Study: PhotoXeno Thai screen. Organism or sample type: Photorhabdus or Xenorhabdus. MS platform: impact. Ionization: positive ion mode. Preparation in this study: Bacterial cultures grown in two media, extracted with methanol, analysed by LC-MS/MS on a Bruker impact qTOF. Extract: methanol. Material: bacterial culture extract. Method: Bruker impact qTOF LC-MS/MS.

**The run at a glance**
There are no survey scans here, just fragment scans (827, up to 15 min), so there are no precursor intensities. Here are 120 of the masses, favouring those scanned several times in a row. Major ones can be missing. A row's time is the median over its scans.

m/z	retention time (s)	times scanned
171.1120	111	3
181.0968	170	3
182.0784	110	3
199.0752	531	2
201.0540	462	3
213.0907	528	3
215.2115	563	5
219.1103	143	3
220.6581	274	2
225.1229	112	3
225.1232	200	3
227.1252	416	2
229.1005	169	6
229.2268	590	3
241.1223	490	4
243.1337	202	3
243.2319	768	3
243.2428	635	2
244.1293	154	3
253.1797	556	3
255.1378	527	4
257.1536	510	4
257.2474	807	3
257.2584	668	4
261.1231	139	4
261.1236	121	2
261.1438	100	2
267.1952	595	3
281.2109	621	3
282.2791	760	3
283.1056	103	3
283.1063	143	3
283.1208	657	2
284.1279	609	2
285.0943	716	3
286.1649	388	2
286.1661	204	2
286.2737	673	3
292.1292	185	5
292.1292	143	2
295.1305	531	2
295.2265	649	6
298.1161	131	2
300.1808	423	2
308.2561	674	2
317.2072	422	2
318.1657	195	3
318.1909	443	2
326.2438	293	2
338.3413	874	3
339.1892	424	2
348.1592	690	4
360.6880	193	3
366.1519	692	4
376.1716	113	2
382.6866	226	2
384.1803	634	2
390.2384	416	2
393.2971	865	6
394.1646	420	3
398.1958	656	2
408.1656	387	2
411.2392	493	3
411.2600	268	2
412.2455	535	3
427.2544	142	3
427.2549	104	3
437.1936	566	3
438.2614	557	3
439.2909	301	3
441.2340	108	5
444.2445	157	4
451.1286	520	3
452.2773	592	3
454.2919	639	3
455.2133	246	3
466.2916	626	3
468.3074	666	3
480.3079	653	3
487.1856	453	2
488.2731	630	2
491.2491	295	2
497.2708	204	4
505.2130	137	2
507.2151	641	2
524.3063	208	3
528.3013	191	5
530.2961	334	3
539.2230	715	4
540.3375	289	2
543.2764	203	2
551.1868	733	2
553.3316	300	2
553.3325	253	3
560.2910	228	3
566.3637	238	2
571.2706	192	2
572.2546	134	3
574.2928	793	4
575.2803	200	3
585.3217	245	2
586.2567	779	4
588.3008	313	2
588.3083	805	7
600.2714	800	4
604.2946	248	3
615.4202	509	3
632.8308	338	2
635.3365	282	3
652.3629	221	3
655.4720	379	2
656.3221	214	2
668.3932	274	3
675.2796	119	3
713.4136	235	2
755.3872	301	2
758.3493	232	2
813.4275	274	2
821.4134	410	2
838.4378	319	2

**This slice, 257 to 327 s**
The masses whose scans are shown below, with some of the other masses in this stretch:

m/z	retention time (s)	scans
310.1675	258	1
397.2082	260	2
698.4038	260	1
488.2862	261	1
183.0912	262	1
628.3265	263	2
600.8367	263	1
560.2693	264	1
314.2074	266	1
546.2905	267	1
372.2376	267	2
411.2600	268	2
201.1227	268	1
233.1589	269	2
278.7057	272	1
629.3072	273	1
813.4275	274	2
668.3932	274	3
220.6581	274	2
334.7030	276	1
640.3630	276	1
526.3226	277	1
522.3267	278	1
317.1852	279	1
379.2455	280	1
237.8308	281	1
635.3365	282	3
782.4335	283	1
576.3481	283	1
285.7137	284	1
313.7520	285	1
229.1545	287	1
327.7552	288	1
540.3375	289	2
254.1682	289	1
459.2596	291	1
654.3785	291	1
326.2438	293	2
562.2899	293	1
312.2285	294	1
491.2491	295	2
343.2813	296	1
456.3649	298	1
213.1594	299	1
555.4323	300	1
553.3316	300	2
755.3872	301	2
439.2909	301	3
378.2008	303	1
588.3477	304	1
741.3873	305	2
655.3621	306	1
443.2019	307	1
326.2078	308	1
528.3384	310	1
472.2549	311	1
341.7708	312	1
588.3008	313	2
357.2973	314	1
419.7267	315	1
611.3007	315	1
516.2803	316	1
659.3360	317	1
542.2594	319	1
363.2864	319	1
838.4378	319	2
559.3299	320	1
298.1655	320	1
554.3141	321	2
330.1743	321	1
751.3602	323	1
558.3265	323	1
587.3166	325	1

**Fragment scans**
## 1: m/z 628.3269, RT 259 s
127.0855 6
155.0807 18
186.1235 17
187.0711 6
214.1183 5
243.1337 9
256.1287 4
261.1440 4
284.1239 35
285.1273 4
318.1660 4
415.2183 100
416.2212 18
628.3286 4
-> Likely formula C27H45N7O10 ([M+H]+, ion C27H46N7O10+). (p = 0.99).
Possible structures for C27H45N7O10 [M+H]+ (probability):
CCC(C)C(NC(=O)C(CCC(=O)O)NC(=O)CNC(=O)C1CCCN1C(=O)C(NC(=O)C(N)CC(N)=O)C(C)C)C(=O)O (in silico), p=8%
CC(C)CC(NC(=O)C(CCC(=O)O)NC(=O)CNC(=O)C1CCCN1C(=O)C(NC(=O)C(N)CC(N)=O)C(C)C)C(=O)O (in silico), p=3%
other, p=89%
Annotated peaks:
m/z 127.0855 C6H11N2O+
m/z 155.0807 C7H11N2O2+
m/z 186.1235 C8H16N3O2+
m/z 214.1183 C9H16N3O3+
m/z 628.3286 C27H46N7O10+ (precursor)

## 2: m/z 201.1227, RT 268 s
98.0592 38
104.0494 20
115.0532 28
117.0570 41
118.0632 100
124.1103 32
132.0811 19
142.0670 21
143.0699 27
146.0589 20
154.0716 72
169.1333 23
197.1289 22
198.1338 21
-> Ion formula C9H17N2O3+; adduct and structure open. Possibly formed in the source. (p = 0.93).
Annotated peaks:
m/z 98.0592 C5H8NO+
m/z 104.0494 C7H6N+
m/z 118.0632 C8H8N+
m/z 124.1103 C8H14N+
m/z 143.0699 C7H11O3+

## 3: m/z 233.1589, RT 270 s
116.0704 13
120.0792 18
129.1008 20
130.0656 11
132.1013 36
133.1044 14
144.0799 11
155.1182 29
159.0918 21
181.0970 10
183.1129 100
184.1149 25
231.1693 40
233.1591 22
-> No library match. No formula scored well. By mass alone: 116.0704 C5H10NO2+.

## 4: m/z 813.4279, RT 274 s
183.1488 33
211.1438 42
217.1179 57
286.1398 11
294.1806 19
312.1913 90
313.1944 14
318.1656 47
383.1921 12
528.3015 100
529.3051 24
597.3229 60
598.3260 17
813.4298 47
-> Likely formula C36H60N8O13 ([M+H]+, ion C36H61N8O13+). (p = 0.81).
Annotated peaks:
m/z 183.1488 C10H19N2O+
m/z 211.1438 C11H19N2O2+
m/z 813.4298 C36H61N8O13+ (precursor)

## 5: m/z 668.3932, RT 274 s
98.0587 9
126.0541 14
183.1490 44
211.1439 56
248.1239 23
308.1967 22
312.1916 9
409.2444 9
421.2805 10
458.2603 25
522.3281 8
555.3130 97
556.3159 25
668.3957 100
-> Tentatively CCC(C)C(N)C(=O)N1CCCC1C(=O)N1CCCC1C(=O)NC(CC(C)C)C(=O)NC(C(=O)NC(CCC(N)=O)C(=O)O)C(C)O or a related isomer (C31H53N7O9, [M+H]+). (p = 0.52).
Possible structures for C31H53N7O9 [M+H]+ (probability):
CCC(C)C(N)C(=O)N1CCCC1C(=O)N1CCCC1C(=O)NC(CC(C)C)C(=O)NC(C(=O)NC(CCC(N)=O)C(=O)O)C(C)O, p=37%
CCC(C)C(N)C(=O)N1CCCC1C(=O)N1CCCC1C(=O)NC(C(=O)NC(C(=O)NC(CCC(N)=O)C(=O)O)C(C)O)C(C)CC (in silico), p=3%
other, p=60%
Annotated peaks:
m/z 98.0587 C5H8NO+
m/z 126.0541 C6H8NO2+
m/z 183.1490 C10H19N2O+
m/z 211.1439 C11H19N2O2+
m/z 522.3281 C26H44N5O6+
m/z 668.3957 C31H54N7O9+ (precursor)

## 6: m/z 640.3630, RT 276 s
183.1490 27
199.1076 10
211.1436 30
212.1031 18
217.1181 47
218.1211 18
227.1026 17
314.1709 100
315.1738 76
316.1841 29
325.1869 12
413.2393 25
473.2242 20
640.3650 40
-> Likely formula C29H49N7O9 ([M+H]+, ion C29H50N7O9+). (p = 0.90).
Annotated peaks:
m/z 183.1490 C10H19N2O+
m/z 199.1076 C9H15N2O3+
m/z 211.1436 C11H19N2O2+
m/z 473.2242 C20H33N4O9+
m/z 640.3650 C29H50N7O9+ (precursor)

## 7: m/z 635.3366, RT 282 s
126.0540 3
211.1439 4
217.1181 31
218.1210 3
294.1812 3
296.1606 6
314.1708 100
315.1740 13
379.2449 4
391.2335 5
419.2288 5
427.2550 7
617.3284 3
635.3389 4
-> Likely formula C30H46N6O9 ([M+H]+, ion C30H47N6O9+). (p = 0.92). Class: Polypeptides.
Possible structures for C30H46N6O9 [M+H]+ (probability):
CC(C)CC(NC(=O)C1CCCN1C(=O)C1CCC(=O)N1)C(=O)N1CCCC1C(=O)N1CCCC1C(=O)NC(C(=O)O)C(C)O (in silico), p=13%
CCC(C)C(NC(=O)C1CCCN1C(=O)C1CCC(=O)N1)C(=O)N1CCCC1C(=O)N1CCCC1C(=O)NC(C(=O)O)C(C)O (in silico), p=3%
other, p=84%
Annotated peaks:
m/z 211.1439 C11H19N2O2+
m/z 635.3389 C30H47N6O9+ (precursor)

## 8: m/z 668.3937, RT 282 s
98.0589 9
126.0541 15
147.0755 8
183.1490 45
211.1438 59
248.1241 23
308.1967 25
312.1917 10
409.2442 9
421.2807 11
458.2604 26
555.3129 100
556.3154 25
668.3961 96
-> Tentatively CCC(C)C(N)C(=O)N1CCCC1C(=O)N1CCCC1C(=O)NC(CC(C)C)C(=O)NC(C(=O)NC(CCC(N)=O)C(=O)O)C(C)O or a related isomer (C31H53N7O9, [M+H]+). (p = 0.52).
Possible structures for C31H53N7O9 [M+H]+ (probability):
CCC(C)C(N)C(=O)N1CCCC1C(=O)N1CCCC1C(=O)NC(CC(C)C)C(=O)NC(C(=O)NC(CCC(N)=O)C(=O)O)C(C)O, p=37%
CCC(C)C(N)C(=O)N1CCCC1C(=O)N1CCCC1C(=O)NC(C(=O)NC(C(=O)NC(CCC(N)=O)C(=O)O)C(C)O)C(C)CC (in silico), p=3%
other, p=60%
Annotated peaks:
m/z 98.0589 C5H8NO+
m/z 126.0541 C6H8NO2+
m/z 147.0755 C5H11N2O3+
m/z 183.1490 C10H19N2O+
m/z 211.1438 C11H19N2O2+
m/z 668.3961 C31H54N7O9+ (precursor)

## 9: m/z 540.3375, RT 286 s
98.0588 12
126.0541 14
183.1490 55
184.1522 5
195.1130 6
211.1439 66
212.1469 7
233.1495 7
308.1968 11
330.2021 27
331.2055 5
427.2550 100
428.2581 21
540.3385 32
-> Likely formula C26H45N5O7 ([M+H]+, ion C26H46N5O7+). (p = 0.98).
Possible structures for C26H45N5O7 [M+H]+ (probability):
CCC(C)C(N)C(=O)N1CCCC1C(=O)N1CCCC1C(=O)NC(CC(C)C)C(=O)NC(C(=O)O)C(C)O, p=46%
CCC(C)C(N)C(=O)N1CCCC1C(=O)N1CCCC1C(=O)NC(C(=O)NC(C(=O)O)C(C)O)C(C)CC (in silico), p=4%
CC(C)CC(N)C(=O)N1CCCC1C(=O)N1CCCC1C(=O)NC(CC(C)C)C(=O)NC(C(=O)O)C(C)O (in silico), p=3%
other, p=47%
Annotated peaks:
m/z 98.0588 C5H8NO+
m/z 126.0541 C6H8NO2+
m/z 183.1490 C10H19N2O+
m/z 195.1130 C10H15N2O2+
m/z 211.1439 C11H19N2O2+
m/z 308.1968 C16H26N3O3+
m/z 540.3385 C26H46N5O7+ (precursor)

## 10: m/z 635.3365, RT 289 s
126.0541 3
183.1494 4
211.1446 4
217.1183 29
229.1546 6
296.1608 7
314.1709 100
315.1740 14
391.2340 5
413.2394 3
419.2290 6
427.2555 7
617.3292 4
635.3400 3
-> Likely formula C30H46N6O9 ([M+H]+, ion C30H47N6O9+). (p = 0.92).
Possible structures for C30H46N6O9 [M+H]+ (probability):
CC(C)CC(NC(=O)C1CCCN1C(=O)C1CCC(=O)N1)C(=O)N1CCCC1C(=O)N1CCCC1C(=O)NC(C(=O)O)C(C)O (in silico), p=13%
CCC(C)C(NC(=O)C1CCCN1C(=O)C1CCC(=O)N1)C(=O)N1CCCC1C(=O)N1CCCC1C(=O)NC(C(=O)O)C(C)O (in silico), p=3%
other, p=84%
Annotated peaks:
m/z 183.1494 C10H19N2O+
m/z 635.3400 C30H47N6O9+ (precursor)

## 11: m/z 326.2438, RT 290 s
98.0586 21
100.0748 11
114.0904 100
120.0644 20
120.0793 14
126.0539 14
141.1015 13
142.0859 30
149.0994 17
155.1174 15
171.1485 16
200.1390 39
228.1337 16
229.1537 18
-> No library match. Ranked ion formulas (unconfirmed): C15H37NO4P+ 0.10. By mass alone: 120.0644 C4H10NO3+.

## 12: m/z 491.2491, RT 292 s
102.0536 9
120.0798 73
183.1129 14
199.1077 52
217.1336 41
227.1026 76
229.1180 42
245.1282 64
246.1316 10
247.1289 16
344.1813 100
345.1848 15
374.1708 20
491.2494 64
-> Likely formula C24H34N4O7 ([M+H]+, ion C24H35N4O7+). (p = 0.98).
Possible structures for C24H34N4O7 [M+H]+ (probability):
CC(C)C(NC(=O)C(CCC(=O)O)NC(=O)C1CCCN1C(=O)C(N)Cc1ccccc1)C(=O)O (in silico), p=23%
other, p=77%
Annotated peaks:
m/z 102.0536 C4H8NO2+
m/z 183.1129 C9H15N2O2+
m/z 199.1077 C9H15N2O3+
m/z 217.1336 C13H17N2O+
m/z 229.1180 C10H17N2O4+
m/z 374.1708 C19H24N3O5+
m/z 491.2494 C24H35N4O7+ (precursor)

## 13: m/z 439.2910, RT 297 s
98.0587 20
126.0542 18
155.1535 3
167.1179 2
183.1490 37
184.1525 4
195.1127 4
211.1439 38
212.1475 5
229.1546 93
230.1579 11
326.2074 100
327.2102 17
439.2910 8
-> Likely formula C22H38N4O5 ([M+H]+, ion C22H39N4O5+). (p = 0.99).
Possible structures for C22H38N4O5 [M+H]+ (probability):
CC(C)CC(N)C(=O)N1CCCC1C(=O)N1CCCC1C(=O)NC(CC(C)C)C(=O)O, p=9%
CCC(C)C(N)C(=O)N1CCCC1C(=O)N1CCCC1C(=O)NC(CC(C)C)C(=O)O (in silico), p=7%
CCC(C)C(NC(=O)C1CCCN1C(=O)C1CCCN1C(=O)C(N)CC(C)C)C(=O)O (in silico), p=4%
CCC(C)C(N)C(=O)N1CCCC1C(=O)N1CCCC1C(=O)NC(C(=O)O)C(C)CC (in silico), p=4%
other, p=76%
Annotated peaks:
m/z 98.0587 C5H8NO+
m/z 126.0542 C6H8NO2+
m/z 183.1490 C10H19N2O+
m/z 211.1439 C11H19N2O2+
m/z 229.1546 C11H21N2O3+
m/z 439.2910 C22H39N4O5+ (precursor)

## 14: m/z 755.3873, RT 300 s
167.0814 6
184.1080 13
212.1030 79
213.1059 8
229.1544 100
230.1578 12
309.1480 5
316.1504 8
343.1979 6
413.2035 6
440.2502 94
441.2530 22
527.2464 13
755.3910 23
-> Likely formula C33H54N8O12 ([M+H]+, ion C33H55N8O12+). (p = 0.96).
Annotated peaks:
m/z 167.0814 C8H11N2O2+
m/z 184.1080 C8H14N3O2+
m/z 212.1030 C9H14N3O3+
m/z 229.1544 C11H21N2O3+
m/z 755.3910 C33H55N8O12+ (precursor)

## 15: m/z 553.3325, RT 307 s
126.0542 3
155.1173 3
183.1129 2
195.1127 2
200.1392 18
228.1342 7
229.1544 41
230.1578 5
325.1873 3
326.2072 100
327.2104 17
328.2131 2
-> Tentatively CCC(C)C(NC(=O)C(N)CC(N)=O)C(=O)N1CCCC1C(=O)N1CCCC1C(=O)NC(CC(C)C)C(=O)O or a related isomer (C26H44N6O7, [M+H]+). (p = 0.52). Class: Polypeptides. A better scan would help confirm this.
Annotated peaks:
m/z 200.1392 C9H18N3O2+
m/z 229.1544 C11H21N2O3+

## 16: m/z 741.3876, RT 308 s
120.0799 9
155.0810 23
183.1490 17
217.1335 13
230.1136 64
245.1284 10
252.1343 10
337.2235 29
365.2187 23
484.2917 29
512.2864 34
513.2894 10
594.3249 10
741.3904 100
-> Likely formula C36H52N8O9 ([M+H]+, ion C36H53N8O9+). (p = 0.99).
Possible structures for C36H52N8O9 [M+H]+ (probability):
CCC(C)C(NC(=O)C1CCCN1C(=O)CNC(=O)C1CCCN1C(=O)C(N)Cc1ccccc1)C(=O)N1CCCC1C(=O)NC(CC(N)=O)C(=O)O, p=48%
other, p=52%
Annotated peaks:
m/z 155.0810 C7H11N2O2+
m/z 183.1490 C10H19N2O+
m/z 217.1335 C13H17N2O+
m/z 741.3904 C36H53N8O9+ (precursor)

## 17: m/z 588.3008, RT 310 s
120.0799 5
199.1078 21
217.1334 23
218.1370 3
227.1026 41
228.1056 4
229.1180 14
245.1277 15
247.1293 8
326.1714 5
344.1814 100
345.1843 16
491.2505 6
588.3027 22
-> Likely formula C29H41N5O8 ([M+H]+, ion C29H42N5O8+). (p = 0.99).
Possible structures for C29H41N5O8 [M+H]+ (probability):
CC(C)C(NC(=O)C(CCC(=O)O)NC(=O)C1CCCN1C(=O)C(Cc1ccccc1)NC(=O)C1CCCN1)C(=O)O (in silico), p=18%
CC(C)C(NC(=O)C(CCC(=O)O)NC(=O)C1CCCN1C(=O)C1CCCN1C(=O)C(N)Cc1ccccc1)C(=O)O (in silico), p=3%
other, p=79%
Annotated peaks:
m/z 199.1078 C9H15N2O3+
m/z 217.1334 C13H17N2O+
m/z 229.1180 C10H17N2O4+
m/z 245.1277 C14H17N2O2+
m/z 491.2505 C24H35N4O7+
m/z 588.3027 C29H42N5O8+ (precursor)

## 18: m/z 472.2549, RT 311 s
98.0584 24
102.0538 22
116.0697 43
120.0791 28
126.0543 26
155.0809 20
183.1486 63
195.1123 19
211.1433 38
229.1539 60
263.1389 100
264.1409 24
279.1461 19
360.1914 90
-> Likely formula C24H33N5O5 ([M+H]+, ion C24H34N5O5+). (p = 0.79).
Annotated peaks:
m/z 98.0584 C5H8NO+
m/z 102.0538 C4H8NO2+
m/z 116.0697 C5H10NO2+
m/z 126.0543 C6H8NO2+
m/z 155.0809 C7H11N2O2+
m/z 183.1486 C10H19N2O+
m/z 195.1123 C10H15N2O2+
m/z 211.1433 C11H19N2O2+
m/z 229.1539 C11H21N2O3+
m/z 360.1914 C19H26N3O4+

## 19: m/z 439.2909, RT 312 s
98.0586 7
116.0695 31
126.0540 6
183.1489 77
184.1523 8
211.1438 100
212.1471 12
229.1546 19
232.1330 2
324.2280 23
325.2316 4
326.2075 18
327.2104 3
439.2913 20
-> Likely formula C22H38N4O5 ([M+H]+, ion C22H39N4O5+). (p = 0.97). Class: Polypeptides.
Possible structures for C22H38N4O5 [M+H]+ (probability):
CC(C)CC(N)C(=O)N1CCCC1C(=O)NC(CC(C)C)C(=O)N1CCCC1C(=O)O (in silico), p=7%
CCC(C)C(N)C(=O)N1CCCC1C(=O)NC(CC(C)C)C(=O)N1CCCC1C(=O)O (in silico), p=4%
CCC(C)C(NC(=O)C1CCCN1C(=O)C(N)CC(C)C)C(=O)N1CCCC1C(=O)O (in silico), p=3%
other, p=86%
Annotated peaks:
m/z 98.0586 C5H8NO+
m/z 116.0695 C5H10NO2+
m/z 126.0540 C6H8NO2+
m/z 183.1489 C10H19N2O+
m/z 211.1438 C11H19N2O2+
m/z 229.1546 C11H21N2O3+
m/z 324.2280 C17H30N3O3+
m/z 439.2913 C22H39N4O5+ (precursor)

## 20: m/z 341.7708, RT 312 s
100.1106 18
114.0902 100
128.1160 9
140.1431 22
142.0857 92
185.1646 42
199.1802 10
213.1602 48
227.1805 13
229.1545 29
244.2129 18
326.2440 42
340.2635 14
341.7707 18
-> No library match. No formula scored well. By mass alone: 140.1431 C9H18N+, 100.1106 C6H14N+.

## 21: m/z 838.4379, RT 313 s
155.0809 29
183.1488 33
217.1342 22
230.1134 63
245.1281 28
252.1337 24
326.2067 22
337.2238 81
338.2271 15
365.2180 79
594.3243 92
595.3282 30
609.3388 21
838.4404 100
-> Tentatively CCC(C)C(NC(=O)C1CCCN1C(=O)CNC(=O)C1CCCN1C(=O)C(Cc1ccccc1)NC(=O)C1CCCN1)C(=O)N1CCCC1C(=O)NC(CC(N)=O)C(=O)O or a related isomer (C41H59N9O10, [M+H]+). (p = 0.51). Class: Peptidomimetics.
Annotated peaks:
m/z 155.0809 C7H11N2O2+
m/z 183.1488 C10H19N2O+
m/z 217.1342 C13H17N2O+
m/z 252.1337 C12H18N3O3+
m/z 838.4404 C41H60N9O10+ (precursor)

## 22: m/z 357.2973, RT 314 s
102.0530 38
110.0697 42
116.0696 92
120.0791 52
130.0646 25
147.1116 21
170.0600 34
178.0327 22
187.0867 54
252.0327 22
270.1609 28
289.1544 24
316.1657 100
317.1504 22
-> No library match. No formula scored well. By mass alone: 116.0696 C5H10NO2+, 102.0530 C4H8NO2+.

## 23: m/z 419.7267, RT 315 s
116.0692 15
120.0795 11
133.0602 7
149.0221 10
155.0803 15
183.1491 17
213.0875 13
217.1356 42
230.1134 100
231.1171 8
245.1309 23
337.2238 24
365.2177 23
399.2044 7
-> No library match. No formula scored well. By mass alone: 116.0692 C5H10NO2+.

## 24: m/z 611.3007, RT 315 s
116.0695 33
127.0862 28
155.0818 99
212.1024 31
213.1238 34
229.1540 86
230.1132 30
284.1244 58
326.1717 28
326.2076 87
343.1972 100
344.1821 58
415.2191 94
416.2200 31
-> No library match. No formula scored well. By mass alone: 116.0695 C5H10NO2+.

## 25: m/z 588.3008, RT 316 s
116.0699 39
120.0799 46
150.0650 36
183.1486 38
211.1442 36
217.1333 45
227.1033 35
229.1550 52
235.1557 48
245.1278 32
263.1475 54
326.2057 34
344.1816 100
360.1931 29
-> Likely formula C29H41N5O8 ([M+H]+, ion C29H42N5O8+). (p = 0.90). Class: Polypeptides. A better scan would help confirm this.
Possible structures for C29H41N5O8 [M+H]+ (probability):
CC(C)C(NC(=O)C(CCC(=O)O)NC(=O)C1CCCN1C(=O)C(Cc1ccccc1)NC(=O)C1CCCN1)C(=O)O (in silico), p=14%
other, p=86%
Annotated peaks:
m/z 116.0699 C5H10NO2+
m/z 150.0650 C7H8N3O+
m/z 183.1486 C10H19N2O+
m/z 211.1442 C11H19N2O2+
m/z 217.1333 C13H17N2O+
m/z 235.1557 C12H19N4O+
m/z 245.1278 C14H17N2O2+

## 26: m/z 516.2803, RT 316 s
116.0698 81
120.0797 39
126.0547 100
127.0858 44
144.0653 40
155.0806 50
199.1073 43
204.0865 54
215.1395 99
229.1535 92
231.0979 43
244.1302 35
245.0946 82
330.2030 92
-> Tentative composition C26H38N5O6+. (p = 0.51).
Annotated peaks:
m/z 116.0698 C5H10NO2+
m/z 126.0547 C6H8NO2+
m/z 127.0858 C6H11N2O+
m/z 144.0653 C6H10NO3+
m/z 155.0806 C7H11N2O2+
m/z 199.1073 C9H15N2O3+
m/z 229.1535 C11H21N2O3+
m/z 245.0946 C18H13O+

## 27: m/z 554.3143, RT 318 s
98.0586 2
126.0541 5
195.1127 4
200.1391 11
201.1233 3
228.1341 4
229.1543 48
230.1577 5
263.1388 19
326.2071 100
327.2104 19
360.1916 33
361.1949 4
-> Likely formula C26H43N5O8 ([M+H]+, ion C26H44N5O8+). A better scan would help confirm this. (p = 0.86).
Possible structures for C26H43N5O8 [M+H]+ (probability):
CCC(C)C(NC(=O)C1CCCN1C(=O)C1CCCN1C(=O)C(NC(=O)C(N)CC(=O)O)C(C)CC)C(=O)O (in silico), p=7%
CCC(C)C(NC(=O)C(N)CC(=O)O)C(=O)N1CCCC1C(=O)N1CCCC1C(=O)NC(CC(C)C)C(=O)O (in silico), p=3%
other, p=90%
Annotated peaks:
m/z 126.0541 C6H8NO2+
m/z 200.1391 C9H18N3O2+
m/z 228.1341 C10H18N3O3+
m/z 229.1543 C11H21N2O3+

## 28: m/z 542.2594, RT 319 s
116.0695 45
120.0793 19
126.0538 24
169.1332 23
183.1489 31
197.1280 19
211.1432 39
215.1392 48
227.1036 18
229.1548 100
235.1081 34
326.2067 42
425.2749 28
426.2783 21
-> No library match. No formula scored well. By mass alone: 116.0695 C5H10NO2+.

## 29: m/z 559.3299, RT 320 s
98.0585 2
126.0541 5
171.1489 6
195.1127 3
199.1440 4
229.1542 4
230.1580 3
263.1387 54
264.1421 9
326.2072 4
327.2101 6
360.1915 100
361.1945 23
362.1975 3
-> Tentatively CC(C)C(N)C(=O)NC(C(=O)N1CCCC1C(=O)N1CCCC1C(=O)NC(Cc1ccccc1)C(=O)O)C(C)C or a related isomer (C29H43N5O6, [M+H]+). What was isolated is the M+1 isotope of that ion. (p = 0.61)

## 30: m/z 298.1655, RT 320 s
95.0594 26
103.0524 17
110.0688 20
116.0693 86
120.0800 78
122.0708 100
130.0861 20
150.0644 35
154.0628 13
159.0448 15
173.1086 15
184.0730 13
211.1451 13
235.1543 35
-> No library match. No formula scored well. By mass alone: 116.0693 C5H10NO2+.

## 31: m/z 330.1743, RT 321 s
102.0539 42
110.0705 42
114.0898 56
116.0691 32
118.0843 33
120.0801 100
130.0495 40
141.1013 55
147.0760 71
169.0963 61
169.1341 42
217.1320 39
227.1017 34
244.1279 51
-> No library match. No formula scored well. By mass alone: 118.0843 C5H12NO2+, 116.0691 C5H10NO2+, 102.0539 C4H8NO2+.

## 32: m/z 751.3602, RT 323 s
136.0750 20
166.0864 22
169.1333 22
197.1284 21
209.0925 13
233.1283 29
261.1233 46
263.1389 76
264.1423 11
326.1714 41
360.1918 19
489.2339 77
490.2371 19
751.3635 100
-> [M+H]+ of C38H50N6O10; probably CC(C)C(NC(=O)C1CCCN1C(=O)C(N)Cc1ccc(O)cc1)C(=O)NC(CCC(=O)O)C(=O)N1CCCC1C(=O)NC(Cc1ccccc1)C(=O)O or a near isomer. (p = 0.78). Class: Carboxylic acids and derivatives.
Annotated peaks:
m/z 136.0750 C8H10NO+
m/z 166.0864 C9H12NO2+
m/z 169.1333 C9H17N2O+
m/z 197.1284 C10H17N2O2+
m/z 751.3635 C38H51N6O10+ (precursor)

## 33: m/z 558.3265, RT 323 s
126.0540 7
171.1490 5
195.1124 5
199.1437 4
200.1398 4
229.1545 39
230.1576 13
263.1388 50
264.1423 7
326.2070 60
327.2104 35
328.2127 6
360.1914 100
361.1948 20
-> Tentatively CC(C)C(N)C(=O)NC(C(=O)N1CCCC1C(=O)N1CCCC1C(=O)NC(Cc1ccccc1)C(=O)O)C(C)C or a related isomer (C29H43N5O6, [M+H]+). (p = 0.62).
Annotated peaks:
m/z 126.0540 C6H8NO2+
m/z 171.1490 C9H19N2O+
m/z 195.1124 C10H15N2O2+
m/z 199.1437 C10H19N2O2+
m/z 229.1545 C11H21N2O3+
m/z 360.1914 C19H26N3O4+

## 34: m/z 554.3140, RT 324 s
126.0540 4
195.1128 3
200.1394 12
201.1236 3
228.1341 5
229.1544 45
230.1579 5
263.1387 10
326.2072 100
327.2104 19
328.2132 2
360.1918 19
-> Likely formula C26H43N5O8 ([M+H]+, ion C26H44N5O8+). A better scan would help confirm this. (p = 0.86).
Possible structures for C26H43N5O8 [M+H]+ (probability):
CCC(C)C(NC(=O)C1CCCN1C(=O)C1CCCN1C(=O)C(NC(=O)C(N)CC(=O)O)C(C)CC)C(=O)O (in silico), p=7%
CCC(C)C(NC(=O)C(N)CC(=O)O)C(=O)N1CCCC1C(=O)N1CCCC1C(=O)NC(CC(C)C)C(=O)O (in silico), p=3%
other, p=90%
Annotated peaks:
m/z 200.1394 C9H18N3O2+
m/z 228.1341 C10H18N3O3+
m/z 229.1544 C11H21N2O3+

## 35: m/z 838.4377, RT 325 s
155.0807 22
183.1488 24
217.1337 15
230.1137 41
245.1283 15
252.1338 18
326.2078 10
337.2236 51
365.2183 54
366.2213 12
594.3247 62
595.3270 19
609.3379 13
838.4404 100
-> Tentatively CCC(C)C(NC(=O)C1CCCN1C(=O)CNC(=O)C1CCCN1C(=O)C(Cc1ccccc1)NC(=O)C1CCCN1)C(=O)N1CCCC1C(=O)NC(CC(N)=O)C(=O)O or a related isomer (C41H59N9O10, [M+H]+). (p = 0.51).
Annotated peaks:
m/z 155.0807 C7H11N2O2+
m/z 183.1488 C10H19N2O+
m/z 217.1337 C13H17N2O+
m/z 838.4404 C41H60N9O10+ (precursor)

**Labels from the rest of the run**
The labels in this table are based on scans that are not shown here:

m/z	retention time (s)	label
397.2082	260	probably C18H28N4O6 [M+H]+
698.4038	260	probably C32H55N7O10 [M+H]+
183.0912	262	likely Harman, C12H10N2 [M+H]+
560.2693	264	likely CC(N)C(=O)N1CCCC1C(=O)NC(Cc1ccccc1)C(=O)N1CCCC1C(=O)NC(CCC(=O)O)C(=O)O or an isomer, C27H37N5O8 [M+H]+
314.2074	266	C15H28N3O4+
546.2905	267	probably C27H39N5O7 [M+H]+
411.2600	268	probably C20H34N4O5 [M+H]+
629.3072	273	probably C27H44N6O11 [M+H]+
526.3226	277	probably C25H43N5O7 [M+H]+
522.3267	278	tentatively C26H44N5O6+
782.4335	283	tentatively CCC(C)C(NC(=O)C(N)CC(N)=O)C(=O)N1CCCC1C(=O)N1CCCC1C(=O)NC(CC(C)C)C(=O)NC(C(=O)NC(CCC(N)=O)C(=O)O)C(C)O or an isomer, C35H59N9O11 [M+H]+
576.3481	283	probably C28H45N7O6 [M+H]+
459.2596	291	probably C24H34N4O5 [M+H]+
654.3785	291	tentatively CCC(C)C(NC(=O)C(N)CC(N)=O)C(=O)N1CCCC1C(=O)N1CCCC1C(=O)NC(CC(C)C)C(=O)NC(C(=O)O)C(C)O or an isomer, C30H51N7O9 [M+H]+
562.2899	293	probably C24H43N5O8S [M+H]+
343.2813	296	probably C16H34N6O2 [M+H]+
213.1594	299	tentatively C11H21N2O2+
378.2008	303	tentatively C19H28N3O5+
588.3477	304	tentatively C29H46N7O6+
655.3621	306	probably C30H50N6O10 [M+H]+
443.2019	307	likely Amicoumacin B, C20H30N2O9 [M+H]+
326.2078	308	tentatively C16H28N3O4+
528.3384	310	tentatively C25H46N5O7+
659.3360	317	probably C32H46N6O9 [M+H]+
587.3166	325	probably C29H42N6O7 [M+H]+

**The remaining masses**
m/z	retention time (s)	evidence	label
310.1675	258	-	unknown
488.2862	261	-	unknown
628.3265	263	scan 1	probably C27H45N7O10 [M+H]+
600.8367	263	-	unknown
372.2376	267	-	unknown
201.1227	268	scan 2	probably C9H17N2O3+
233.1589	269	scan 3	unknown
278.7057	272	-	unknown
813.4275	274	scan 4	probably C36H60N8O13 [M+H]+
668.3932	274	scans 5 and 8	tentatively CCC(C)C(N)C(=O)N1CCCC1C(=O)N1CCCC1C(=O)NC(CC(C)C)C(=O)NC(C(=O)NC(CCC(N)=O)C(=O)O)C(C)O or an isomer, C31H53N7O9 [M+H]+
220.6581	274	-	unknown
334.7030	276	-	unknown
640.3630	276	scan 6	probably C29H49N7O9 [M+H]+
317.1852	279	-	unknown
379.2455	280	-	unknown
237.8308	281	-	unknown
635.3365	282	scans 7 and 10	probably C30H46N6O9 [M+H]+
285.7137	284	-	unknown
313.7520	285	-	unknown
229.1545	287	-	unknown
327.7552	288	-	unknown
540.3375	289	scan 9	probably C26H45N5O7 [M+H]+
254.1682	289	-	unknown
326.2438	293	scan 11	unknown
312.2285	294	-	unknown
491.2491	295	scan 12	probably C24H34N4O7 [M+H]+
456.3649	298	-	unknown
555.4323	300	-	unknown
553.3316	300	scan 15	tentatively CCC(C)C(NC(=O)C(N)CC(N)=O)C(=O)N1CCCC1C(=O)N1CCCC1C(=O)NC(CC(C)C)C(=O)O or an isomer, C26H44N6O7 [M+H]+
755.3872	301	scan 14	probably C33H54N8O12 [M+H]+
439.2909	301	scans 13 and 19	probably C22H38N4O5 [M+H]+
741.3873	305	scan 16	probably C36H52N8O9 [M+H]+
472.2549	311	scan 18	probably C24H33N5O5 [M+H]+
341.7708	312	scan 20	unknown
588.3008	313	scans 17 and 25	probably C29H41N5O8 [M+H]+
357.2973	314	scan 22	unknown
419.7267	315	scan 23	unknown
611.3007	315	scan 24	unknown
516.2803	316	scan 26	tentatively C26H38N5O6+
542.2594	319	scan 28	unknown
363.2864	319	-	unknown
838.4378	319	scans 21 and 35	tentatively CCC(C)C(NC(=O)C1CCCN1C(=O)CNC(=O)C1CCCN1C(=O)C(Cc1ccccc1)NC(=O)C1CCCN1)C(=O)N1CCCC1C(=O)NC(CC(N)=O)C(=O)O or an isomer, C41H59N9O10 [M+H]+
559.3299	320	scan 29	perhaps an isotope peak of C29H44N5O6+
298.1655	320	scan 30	unknown
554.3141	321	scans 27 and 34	probably C26H43N5O8 [M+H]+
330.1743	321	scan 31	unknown
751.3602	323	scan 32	likely CC(C)C(NC(=O)C1CCCN1C(=O)C(N)Cc1ccc(O)cc1)C(=O)NC(CCC(=O)O)C(=O)N1CCCC1C(=O)NC(Cc1ccccc1)C(=O)O or an isomer, C38H50N6O10 [M+H]+
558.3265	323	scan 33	tentatively CC(C)C(N)C(=O)NC(C(=O)N1CCCC1C(=O)N1CCCC1C(=O)NC(Cc1ccccc1)C(=O)O)C(C)C or an isomer, C29H43N5O6 [M+H]+